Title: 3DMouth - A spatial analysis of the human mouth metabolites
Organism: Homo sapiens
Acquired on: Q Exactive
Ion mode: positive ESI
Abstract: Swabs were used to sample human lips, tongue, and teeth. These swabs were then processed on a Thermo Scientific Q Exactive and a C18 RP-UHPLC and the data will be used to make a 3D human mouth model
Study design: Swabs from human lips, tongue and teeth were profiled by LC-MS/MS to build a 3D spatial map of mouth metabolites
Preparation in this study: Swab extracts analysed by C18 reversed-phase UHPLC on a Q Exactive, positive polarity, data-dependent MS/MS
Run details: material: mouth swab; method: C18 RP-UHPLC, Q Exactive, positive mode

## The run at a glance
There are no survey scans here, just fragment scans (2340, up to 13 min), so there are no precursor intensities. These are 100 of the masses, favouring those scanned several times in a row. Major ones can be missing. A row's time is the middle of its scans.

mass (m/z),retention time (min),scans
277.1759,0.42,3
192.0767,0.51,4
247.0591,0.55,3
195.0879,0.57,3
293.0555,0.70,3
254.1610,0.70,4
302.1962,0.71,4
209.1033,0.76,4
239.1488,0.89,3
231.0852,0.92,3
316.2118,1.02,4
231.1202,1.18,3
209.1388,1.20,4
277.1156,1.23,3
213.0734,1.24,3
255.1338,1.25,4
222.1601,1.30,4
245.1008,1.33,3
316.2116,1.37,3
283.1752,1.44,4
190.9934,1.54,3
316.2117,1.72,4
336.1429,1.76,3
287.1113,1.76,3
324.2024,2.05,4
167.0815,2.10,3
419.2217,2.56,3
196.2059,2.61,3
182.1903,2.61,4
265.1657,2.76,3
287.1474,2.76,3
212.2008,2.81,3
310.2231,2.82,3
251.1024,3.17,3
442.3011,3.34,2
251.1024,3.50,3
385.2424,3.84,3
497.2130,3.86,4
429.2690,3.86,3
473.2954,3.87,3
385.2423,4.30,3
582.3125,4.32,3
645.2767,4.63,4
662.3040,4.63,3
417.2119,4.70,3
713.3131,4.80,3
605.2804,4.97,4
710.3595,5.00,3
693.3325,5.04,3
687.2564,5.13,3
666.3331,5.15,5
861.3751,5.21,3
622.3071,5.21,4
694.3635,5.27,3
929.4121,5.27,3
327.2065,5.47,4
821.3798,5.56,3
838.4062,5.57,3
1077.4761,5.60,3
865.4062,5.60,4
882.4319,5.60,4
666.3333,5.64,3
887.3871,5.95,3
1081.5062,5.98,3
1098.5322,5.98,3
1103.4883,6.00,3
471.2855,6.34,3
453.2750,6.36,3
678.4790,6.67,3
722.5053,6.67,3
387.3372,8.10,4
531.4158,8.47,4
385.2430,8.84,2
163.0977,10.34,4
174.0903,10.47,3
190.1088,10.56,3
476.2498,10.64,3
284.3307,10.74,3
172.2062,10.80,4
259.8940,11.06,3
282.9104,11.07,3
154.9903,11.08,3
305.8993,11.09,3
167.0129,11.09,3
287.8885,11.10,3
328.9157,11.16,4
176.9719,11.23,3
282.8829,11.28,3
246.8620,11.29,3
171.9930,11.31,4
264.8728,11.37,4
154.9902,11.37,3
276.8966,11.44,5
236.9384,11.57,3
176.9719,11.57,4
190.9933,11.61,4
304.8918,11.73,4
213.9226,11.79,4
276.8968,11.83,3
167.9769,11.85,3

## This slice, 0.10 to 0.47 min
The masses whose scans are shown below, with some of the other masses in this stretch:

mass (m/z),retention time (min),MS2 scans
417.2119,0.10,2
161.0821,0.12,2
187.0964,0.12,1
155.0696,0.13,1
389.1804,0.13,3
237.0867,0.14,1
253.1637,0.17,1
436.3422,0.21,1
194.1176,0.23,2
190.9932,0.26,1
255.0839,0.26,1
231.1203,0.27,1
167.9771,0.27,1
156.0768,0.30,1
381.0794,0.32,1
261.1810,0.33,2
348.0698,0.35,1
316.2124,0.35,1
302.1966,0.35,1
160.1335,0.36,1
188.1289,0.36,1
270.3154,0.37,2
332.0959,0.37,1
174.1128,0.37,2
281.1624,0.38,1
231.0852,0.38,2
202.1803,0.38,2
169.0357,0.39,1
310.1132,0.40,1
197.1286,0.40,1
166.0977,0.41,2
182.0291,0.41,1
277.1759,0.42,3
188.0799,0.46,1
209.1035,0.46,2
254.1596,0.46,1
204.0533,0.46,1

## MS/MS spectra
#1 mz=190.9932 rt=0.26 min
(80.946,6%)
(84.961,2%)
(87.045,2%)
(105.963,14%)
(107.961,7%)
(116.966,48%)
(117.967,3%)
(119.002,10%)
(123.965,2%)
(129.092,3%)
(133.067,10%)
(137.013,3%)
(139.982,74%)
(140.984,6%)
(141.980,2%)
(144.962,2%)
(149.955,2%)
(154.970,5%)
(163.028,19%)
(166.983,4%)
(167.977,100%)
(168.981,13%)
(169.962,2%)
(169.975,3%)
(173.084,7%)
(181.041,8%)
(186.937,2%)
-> Reads as inorganic or metal-containing ion.

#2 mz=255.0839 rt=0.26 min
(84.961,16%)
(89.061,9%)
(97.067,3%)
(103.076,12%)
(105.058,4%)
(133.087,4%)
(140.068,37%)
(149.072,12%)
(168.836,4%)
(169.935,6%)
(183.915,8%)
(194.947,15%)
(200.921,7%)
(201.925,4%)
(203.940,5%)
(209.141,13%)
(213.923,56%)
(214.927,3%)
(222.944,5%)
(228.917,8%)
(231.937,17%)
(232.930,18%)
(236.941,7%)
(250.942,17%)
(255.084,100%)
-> Ion formula probably C10H16NaO6+. Another ion of the same compound would help confirm this. Much of the strong signal is not assigned to this ion.

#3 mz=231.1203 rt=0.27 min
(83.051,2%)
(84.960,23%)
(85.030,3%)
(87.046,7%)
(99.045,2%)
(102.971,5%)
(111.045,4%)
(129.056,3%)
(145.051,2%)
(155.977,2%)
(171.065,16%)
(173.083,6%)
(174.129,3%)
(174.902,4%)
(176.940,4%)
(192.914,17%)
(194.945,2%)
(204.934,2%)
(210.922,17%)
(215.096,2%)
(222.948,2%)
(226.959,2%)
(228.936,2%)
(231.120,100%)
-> Ion formula probably C9H20NaO5+. A better scan would help confirm this.

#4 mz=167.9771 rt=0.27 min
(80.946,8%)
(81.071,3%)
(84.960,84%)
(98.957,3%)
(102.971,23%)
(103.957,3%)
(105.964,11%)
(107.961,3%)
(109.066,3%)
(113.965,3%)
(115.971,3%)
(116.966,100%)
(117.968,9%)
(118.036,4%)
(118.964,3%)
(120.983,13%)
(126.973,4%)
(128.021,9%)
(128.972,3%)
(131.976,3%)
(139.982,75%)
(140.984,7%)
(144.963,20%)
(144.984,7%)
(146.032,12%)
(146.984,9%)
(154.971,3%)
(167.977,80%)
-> Reads as inorganic or metal-containing ion.

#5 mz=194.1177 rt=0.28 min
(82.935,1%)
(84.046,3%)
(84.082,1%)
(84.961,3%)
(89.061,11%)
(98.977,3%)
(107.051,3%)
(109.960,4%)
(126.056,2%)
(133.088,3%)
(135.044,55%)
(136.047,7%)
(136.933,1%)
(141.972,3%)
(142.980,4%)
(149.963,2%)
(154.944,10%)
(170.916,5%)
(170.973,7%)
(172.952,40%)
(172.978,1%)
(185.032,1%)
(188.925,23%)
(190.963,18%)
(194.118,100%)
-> Ion formula C11H16NO2+; adduct and structure open. A better scan would help confirm this.

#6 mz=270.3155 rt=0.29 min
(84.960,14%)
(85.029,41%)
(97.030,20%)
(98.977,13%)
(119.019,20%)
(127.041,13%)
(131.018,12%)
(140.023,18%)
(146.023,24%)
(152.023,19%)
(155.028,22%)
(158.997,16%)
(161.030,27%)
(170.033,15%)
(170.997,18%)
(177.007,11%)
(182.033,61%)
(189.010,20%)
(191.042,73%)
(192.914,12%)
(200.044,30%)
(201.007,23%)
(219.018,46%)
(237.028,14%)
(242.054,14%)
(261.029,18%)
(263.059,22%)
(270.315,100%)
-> Ion formula probably C18H40N+. A better scan would help confirm this. Much of the strong signal is not assigned to this ion.

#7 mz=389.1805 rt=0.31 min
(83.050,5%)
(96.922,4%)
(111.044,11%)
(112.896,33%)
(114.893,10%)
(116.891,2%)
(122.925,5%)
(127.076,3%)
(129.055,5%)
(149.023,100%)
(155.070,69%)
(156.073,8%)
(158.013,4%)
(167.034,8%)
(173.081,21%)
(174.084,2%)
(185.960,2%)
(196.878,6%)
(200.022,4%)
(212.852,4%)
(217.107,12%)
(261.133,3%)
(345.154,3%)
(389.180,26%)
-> Tentatively 1,4,7,14,17-pentaoxacyclotricosane-8,13,18,23-tetrone, O=C1CCCCC(=O)OCCOC(=O)CCCCC(=O)OCCOCCO1 (C18H28O9, [M+H]+).
Chance of each structure for C18H28O9 [M+H]+:
- 1,4,7,14,17-pentaoxacyclotricosane-8,13,18,23-tetrone, O=C1CCCCC(=O)OCCOC(=O)CCCCC(=O)OCCOCCO1: 62%
- other: 38%
Peaks:
- 83.050 = C5H7O+
- 111.044 = C6H7O2+
- 129.055 = C6H9O3+
- 149.023 = C8H5O3+
- 167.034 = C8H7O4+
- 217.107 = C10H17O5+
- 389.180 = precursor

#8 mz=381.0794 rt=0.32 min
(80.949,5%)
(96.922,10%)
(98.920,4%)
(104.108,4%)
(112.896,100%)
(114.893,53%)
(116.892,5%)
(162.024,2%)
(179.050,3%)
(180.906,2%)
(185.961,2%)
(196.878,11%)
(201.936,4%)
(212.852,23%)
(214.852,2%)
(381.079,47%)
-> Reads as inorganic or metal-containing ion.

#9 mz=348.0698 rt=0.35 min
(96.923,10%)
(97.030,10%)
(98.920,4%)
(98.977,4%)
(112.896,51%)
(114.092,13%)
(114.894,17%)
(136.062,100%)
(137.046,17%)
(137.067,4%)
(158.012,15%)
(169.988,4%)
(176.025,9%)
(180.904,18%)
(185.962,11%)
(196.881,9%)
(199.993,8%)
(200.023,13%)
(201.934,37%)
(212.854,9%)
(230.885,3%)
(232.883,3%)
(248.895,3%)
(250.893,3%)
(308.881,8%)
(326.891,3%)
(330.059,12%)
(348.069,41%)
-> [M+K]+ of C11H19NO9; a weak lead is N-acetylneuraminate, CC(=O)NC1C(O)CC(O)(C(=O)O)OC1C(O)C(O)CO or something close to it. Another ion of the same compound would help confirm this.
Peaks:
- 97.030 = C5H5O2+
- 114.092 = C6H12NO+
- 136.062 = C4H10NO4+
- 137.046 = C4H9O5+
- 330.059 = C11H17KNO8+ loss of H2O
- 348.069 = precursor

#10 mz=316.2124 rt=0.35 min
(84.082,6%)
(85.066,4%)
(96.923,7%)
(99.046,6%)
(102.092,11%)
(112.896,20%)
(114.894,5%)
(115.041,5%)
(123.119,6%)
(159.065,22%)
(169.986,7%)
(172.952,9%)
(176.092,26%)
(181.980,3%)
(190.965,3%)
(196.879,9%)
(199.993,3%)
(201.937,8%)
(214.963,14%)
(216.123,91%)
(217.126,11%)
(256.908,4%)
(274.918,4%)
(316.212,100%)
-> Tentatively COC(=O)CCC(=O)OCCN1C(C)(C)CC(O)CC1(C)C (C16H29NO5, [M+H]+).
Chance of each structure for C16H29NO5 [M+H]+:
- COC(=O)CCC(=O)OCCN1C(C)(C)CC(O)CC1(C)C: 60%
- C=C(CC(=O)OC)OOCCN1C(C)(C)CC(O)CC1(C)C: 6%
- COC(=O)CCC(=O)OCCN1C(C)(C)CCC(O)C1(C)C: 3%
- other: 31%
Peaks:
- 84.082 = C5H10N+
- 85.066 = C5H9O+
- 99.046 = C5H7O2+
- 102.092 = C5H12NO+
- 115.041 = C5H7O3+
- 123.119 = C9H15+
- 159.065 = C7H11O4+
- 176.092 = C7H14NO4+
- 216.123 = C10H18NO4+
- 316.212 = precursor

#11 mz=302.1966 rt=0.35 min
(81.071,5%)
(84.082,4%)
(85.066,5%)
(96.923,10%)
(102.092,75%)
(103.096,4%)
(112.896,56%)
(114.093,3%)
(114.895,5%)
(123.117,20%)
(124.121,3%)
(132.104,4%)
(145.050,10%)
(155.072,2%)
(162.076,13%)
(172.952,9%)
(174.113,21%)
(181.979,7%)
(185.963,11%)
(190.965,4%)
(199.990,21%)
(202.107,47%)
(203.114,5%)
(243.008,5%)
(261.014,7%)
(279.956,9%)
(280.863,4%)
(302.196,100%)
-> Likely formula C15H27NO5 ([M+H]+, ion C15H28NO5+).
Chance of each structure for C15H27NO5 [M+H]+:
- CC1(C)CC(O)CC(C)(C)N1CCOC(=O)CCC(=O)O: 28%
- other: 72%
Peaks:
- 81.071 = C6H9+
- 84.082 = C5H10N+
- 85.066 = C5H9O+
- 102.092 = C5H12NO+
- 114.093 = C6H12NO+
- 123.117 = C9H15+
- 132.104 = C6H14NO2+
- 145.050 = C6H9O4+
- 162.076 = C6H12NO4+
- 174.113 = C8H16NO3+
- 202.107 = C9H16NO4+
- 302.196 = precursor

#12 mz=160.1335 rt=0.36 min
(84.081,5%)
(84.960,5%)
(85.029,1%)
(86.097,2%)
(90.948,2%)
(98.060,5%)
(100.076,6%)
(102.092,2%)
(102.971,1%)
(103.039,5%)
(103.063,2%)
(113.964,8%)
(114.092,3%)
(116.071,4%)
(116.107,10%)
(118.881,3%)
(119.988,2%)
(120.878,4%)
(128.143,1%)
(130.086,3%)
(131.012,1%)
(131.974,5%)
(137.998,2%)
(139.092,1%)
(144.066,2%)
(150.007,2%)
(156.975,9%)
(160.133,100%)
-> Ion formula C8H18NO2+; adduct and structure open.

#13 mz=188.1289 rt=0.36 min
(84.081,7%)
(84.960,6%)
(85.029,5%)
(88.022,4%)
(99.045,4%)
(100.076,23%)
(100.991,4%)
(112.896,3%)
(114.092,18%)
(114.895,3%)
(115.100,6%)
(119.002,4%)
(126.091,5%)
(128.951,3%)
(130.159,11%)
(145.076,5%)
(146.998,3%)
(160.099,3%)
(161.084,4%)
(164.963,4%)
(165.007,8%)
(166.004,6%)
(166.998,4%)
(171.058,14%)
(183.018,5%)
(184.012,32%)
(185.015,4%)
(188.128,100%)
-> Ion formula probably C9H18NO3+.

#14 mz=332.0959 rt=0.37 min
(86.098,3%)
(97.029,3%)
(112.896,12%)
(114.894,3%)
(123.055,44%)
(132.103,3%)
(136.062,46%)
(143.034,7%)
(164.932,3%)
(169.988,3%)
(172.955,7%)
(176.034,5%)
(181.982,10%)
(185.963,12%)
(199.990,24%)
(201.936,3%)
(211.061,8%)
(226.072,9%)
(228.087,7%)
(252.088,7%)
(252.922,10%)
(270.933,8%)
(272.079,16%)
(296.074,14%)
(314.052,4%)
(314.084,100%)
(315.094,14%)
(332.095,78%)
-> Elutes with scan 9, and together they fit one molecule, C11H19NO9, as [M+K]+ there and [M+Na]+ here. So this ion is probably C11H19NNaO9+.
Chance of each structure for C11H19NO9 [M+Na]+:
- N-acetylneuraminate, CC(=O)NC1C(O)CC(O)(C(=O)O)OC1C(O)C(O)CO: 32%
- other: 68%
Peaks:
- 136.062 = C4H10NO4+
- 185.963 = C3HNNaO7+
- 226.072 = C10H12NO5+
- 272.079 = C11H14NO7+
- 314.084 = C11H17NNaO8+ loss of H2O
- 332.095 = precursor

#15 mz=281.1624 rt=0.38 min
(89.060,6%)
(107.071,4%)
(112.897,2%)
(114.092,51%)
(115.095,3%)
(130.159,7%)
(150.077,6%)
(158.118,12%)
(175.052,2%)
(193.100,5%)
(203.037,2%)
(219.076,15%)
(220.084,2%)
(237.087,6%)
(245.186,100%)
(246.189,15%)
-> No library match. No formula scored well. Losses from the precursor: HCl to 245.186. Fragments with one fitting formula: 130.159 C8H20N+, 89.060 C4H9O2+.

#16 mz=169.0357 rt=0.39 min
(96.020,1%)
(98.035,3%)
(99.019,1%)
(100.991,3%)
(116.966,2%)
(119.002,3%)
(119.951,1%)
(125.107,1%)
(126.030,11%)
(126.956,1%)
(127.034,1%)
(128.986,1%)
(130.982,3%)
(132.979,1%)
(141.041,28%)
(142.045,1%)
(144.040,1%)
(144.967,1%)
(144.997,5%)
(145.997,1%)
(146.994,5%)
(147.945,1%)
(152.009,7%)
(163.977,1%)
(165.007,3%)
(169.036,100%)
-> [M+H]+ of C5H4N4O3; a weak lead is Uric acid, O=c1[nH]c(=O)c2[nH]c(O)nc2[nH]1 or something close to it. A better scan would help confirm this.
Chance of each structure for C5H4N4O3 [M+H]+:
- Uric acid, O=c1[nH]c(=O)c2[nH]c(O)nc2[nH]1: 43%
- 2,4-dihydro-1H-pyrazolo[4,3-d]pyrimidine-3,5,7-trione, O=c1[nH]c(=O)c2[nH][nH]c(=O)c2[nH]1: 3%
- other: 54%
Peaks:
- 98.035 = C3H4N3O+ loss of C2HNO2
- 126.030 = C4H4N3O2+ loss of HNCO
- 141.041 = C4H5N4O2+ loss of CO
- 169.036 = precursor

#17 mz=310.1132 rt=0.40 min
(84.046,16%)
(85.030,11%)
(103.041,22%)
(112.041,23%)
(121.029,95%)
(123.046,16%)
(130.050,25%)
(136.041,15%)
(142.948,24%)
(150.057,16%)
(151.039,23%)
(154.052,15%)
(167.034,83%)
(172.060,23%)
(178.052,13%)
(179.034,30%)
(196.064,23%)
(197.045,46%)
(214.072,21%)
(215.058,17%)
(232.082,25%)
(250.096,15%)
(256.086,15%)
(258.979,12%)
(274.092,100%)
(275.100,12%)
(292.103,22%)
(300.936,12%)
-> Comes out with scan 9, and together they fit one molecule, C11H19NO9, as [M+K]+ there and [M+H]+ here. Putatively N-acetylneuraminate (C11H19NO9, [M+H]+): CC(O)=NC1C(O)CC(O)(C(=O)O)OC1C(O)C(O)CO The isomer Aceneuramic acid (CC(=O)NC(C(O)CC(=O)C(=O)O)C(O)C(O)C(O)CO) fits about as well.
Peaks:
- 84.046 = C4H6NO+
- 85.030 = C4H5O2+
- 103.041 = C4H7O3+
- 112.041 = C5H6NO2+
- 121.029 = C7H5O2+
- 123.046 = C7H7O2+
- 130.050 = C5H8NO3+
- 136.041 = C7H6NO2+
- 150.057 = C8H8NO2+
- 151.039 = C8H7O3+
- 154.052 = C7H8NO3+
- 167.034 = C8H7O4+
- 172.060 = C7H10NO4+
- 178.052 = C9H8NO3+
- 179.034 = C9H7O4+
- 197.045 = C9H9O5+
- 214.072 = C9H12NO5+
- 232.082 = C9H14NO6+ loss of C2H6O3
- 274.092 = C11H16NO7+ loss of 2 H2O
- 292.103 = C11H18NO8+ loss of H2O

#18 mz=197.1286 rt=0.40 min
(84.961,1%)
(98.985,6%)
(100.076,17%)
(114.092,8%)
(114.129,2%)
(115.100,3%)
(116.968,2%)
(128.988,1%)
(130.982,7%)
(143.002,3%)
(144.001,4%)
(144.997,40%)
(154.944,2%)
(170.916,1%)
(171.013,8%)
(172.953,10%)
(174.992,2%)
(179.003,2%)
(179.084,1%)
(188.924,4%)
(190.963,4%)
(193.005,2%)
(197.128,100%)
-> Ion formula probably C10H17N2O2+. A better scan would help confirm this.

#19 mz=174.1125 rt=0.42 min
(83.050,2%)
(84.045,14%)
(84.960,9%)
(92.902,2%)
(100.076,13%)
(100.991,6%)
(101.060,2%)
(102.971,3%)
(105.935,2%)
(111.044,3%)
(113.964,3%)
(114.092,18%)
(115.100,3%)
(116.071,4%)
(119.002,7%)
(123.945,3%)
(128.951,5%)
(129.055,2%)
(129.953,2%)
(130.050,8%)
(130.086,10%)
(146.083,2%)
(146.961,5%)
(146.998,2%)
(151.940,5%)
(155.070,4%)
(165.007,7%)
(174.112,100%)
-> Likely formula C8H15NO3 ([M+H]+, ion C8H16NO3+).
Peaks:
- 83.050 = C5H7O+ loss of C3H9NO2
- 84.045 = C4H6NO+ loss of C4H10O2
- 100.076 = C5H10NO+ loss of C3H6O2
- 101.060 = C5H9O2+ loss of C3H7NO
- 111.044 = C6H7O2+
- 114.092 = C6H12NO+ loss of C2H4O2
- 116.071 = C5H10NO2+ loss of C3H6O
- 129.055 = C6H9O3+ loss of C2H7N
- 130.050 = C5H8NO3+ loss of C3H8
- 130.086 = C6H12NO2+ loss of C2H4O
- 146.083 = C6H12NO3+ loss of C2H4
- 174.112 = precursor

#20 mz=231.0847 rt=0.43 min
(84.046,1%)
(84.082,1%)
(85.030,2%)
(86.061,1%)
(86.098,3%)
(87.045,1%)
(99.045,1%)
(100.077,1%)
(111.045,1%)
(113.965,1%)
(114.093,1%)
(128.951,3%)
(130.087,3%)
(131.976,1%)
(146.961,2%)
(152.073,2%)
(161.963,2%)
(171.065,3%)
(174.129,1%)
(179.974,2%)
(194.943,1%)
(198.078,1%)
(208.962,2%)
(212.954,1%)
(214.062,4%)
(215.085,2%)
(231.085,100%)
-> Ion formula probably C9H12N4NaO2+. Another ion of the same compound would help confirm this.

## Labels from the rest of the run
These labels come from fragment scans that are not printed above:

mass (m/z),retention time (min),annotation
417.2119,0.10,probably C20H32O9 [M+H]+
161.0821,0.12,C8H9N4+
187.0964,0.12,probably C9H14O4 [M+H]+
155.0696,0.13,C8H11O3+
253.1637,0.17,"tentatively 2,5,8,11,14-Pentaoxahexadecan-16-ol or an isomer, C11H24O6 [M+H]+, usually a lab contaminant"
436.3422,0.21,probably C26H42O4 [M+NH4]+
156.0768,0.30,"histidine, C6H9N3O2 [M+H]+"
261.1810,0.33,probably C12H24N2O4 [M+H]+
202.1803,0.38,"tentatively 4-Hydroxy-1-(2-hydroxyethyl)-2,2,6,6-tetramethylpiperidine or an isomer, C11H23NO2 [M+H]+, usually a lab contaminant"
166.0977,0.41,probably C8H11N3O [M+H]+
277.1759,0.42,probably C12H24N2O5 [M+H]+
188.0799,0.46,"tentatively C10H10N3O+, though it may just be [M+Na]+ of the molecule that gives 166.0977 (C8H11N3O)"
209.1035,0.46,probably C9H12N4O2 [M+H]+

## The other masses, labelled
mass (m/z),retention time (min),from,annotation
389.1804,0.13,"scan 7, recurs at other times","tentatively 1,4,7,14,17-pentaoxacyclotricosane-8,13,18,23-tetrone, C18H28O9 [M+H]+, usually a lab contaminant (perhaps background, or a peak's tail)"
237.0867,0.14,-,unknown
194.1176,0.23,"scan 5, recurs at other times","probably C11H16NO2+ (perhaps background, or a peak's tail)"
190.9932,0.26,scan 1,probably an inorganic or metal-containing ion
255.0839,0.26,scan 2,tentatively C10H16NaO6+ (the spectrum may be mixed)
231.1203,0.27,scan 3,tentatively C9H20NaO5+
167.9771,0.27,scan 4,probably an inorganic or metal-containing ion
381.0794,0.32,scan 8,probably an inorganic or metal-containing ion
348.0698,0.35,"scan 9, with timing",probably [M+K]+ of the molecule that gives 310.1132 (putatively N-acetylneuraminate or an isomer)
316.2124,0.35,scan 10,"tentatively COC(=O)CCC(=O)OCCN1C(C)(C)CC(O)CC1(C)C, C16H29NO5 [M+H]+, usually a lab contaminant"
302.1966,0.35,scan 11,probably C15H27NO5 [M+H]+
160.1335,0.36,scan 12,probably C8H18NO2+
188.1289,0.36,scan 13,tentatively C9H18NO3+
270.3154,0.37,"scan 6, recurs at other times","tentatively C18H40N+ (the spectrum may be mixed) (perhaps background, or a peak's tail)"
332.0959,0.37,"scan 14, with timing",probably [M+Na]+ of the molecule that gives 310.1132 (putatively N-acetylneuraminate or an isomer)
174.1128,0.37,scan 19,probably C8H15NO3 [M+H]+
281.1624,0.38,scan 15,unknown
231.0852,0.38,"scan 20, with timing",probably [M+Na]+ of the molecule that gives 209.1035 (C9H12N4O2)
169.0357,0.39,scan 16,"tentatively Uric acid or an isomer, C5H4N4O3 [M+H]+"
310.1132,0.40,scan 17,"putatively N-acetylneuraminate or an isomer, C11H19NO9 [M+H]+"
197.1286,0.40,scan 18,tentatively C10H17N2O2+
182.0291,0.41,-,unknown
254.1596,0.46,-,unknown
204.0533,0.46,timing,probably [M+K]+ of the molecule that gives 166.0977 (C8H11N3O)

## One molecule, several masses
- At 0.40 min, 3 masses probably come from one molecule, putatively N-acetylneuraminate or an isomer (C11H19NO9): 310.1132 [M+H]+, 332.0959 [M+Na]+ and 348.0698 [M+K]+.
- At 0.41 min, 2 masses probably come from one molecule, C8H11N3O: 166.0977 [M+H]+ and 204.0533 [M+K]+.
- At 0.46 min, 2 masses probably come from one molecule, C9H12N4O2: 209.1035 [M+H]+ and 231.0852 [M+Na]+.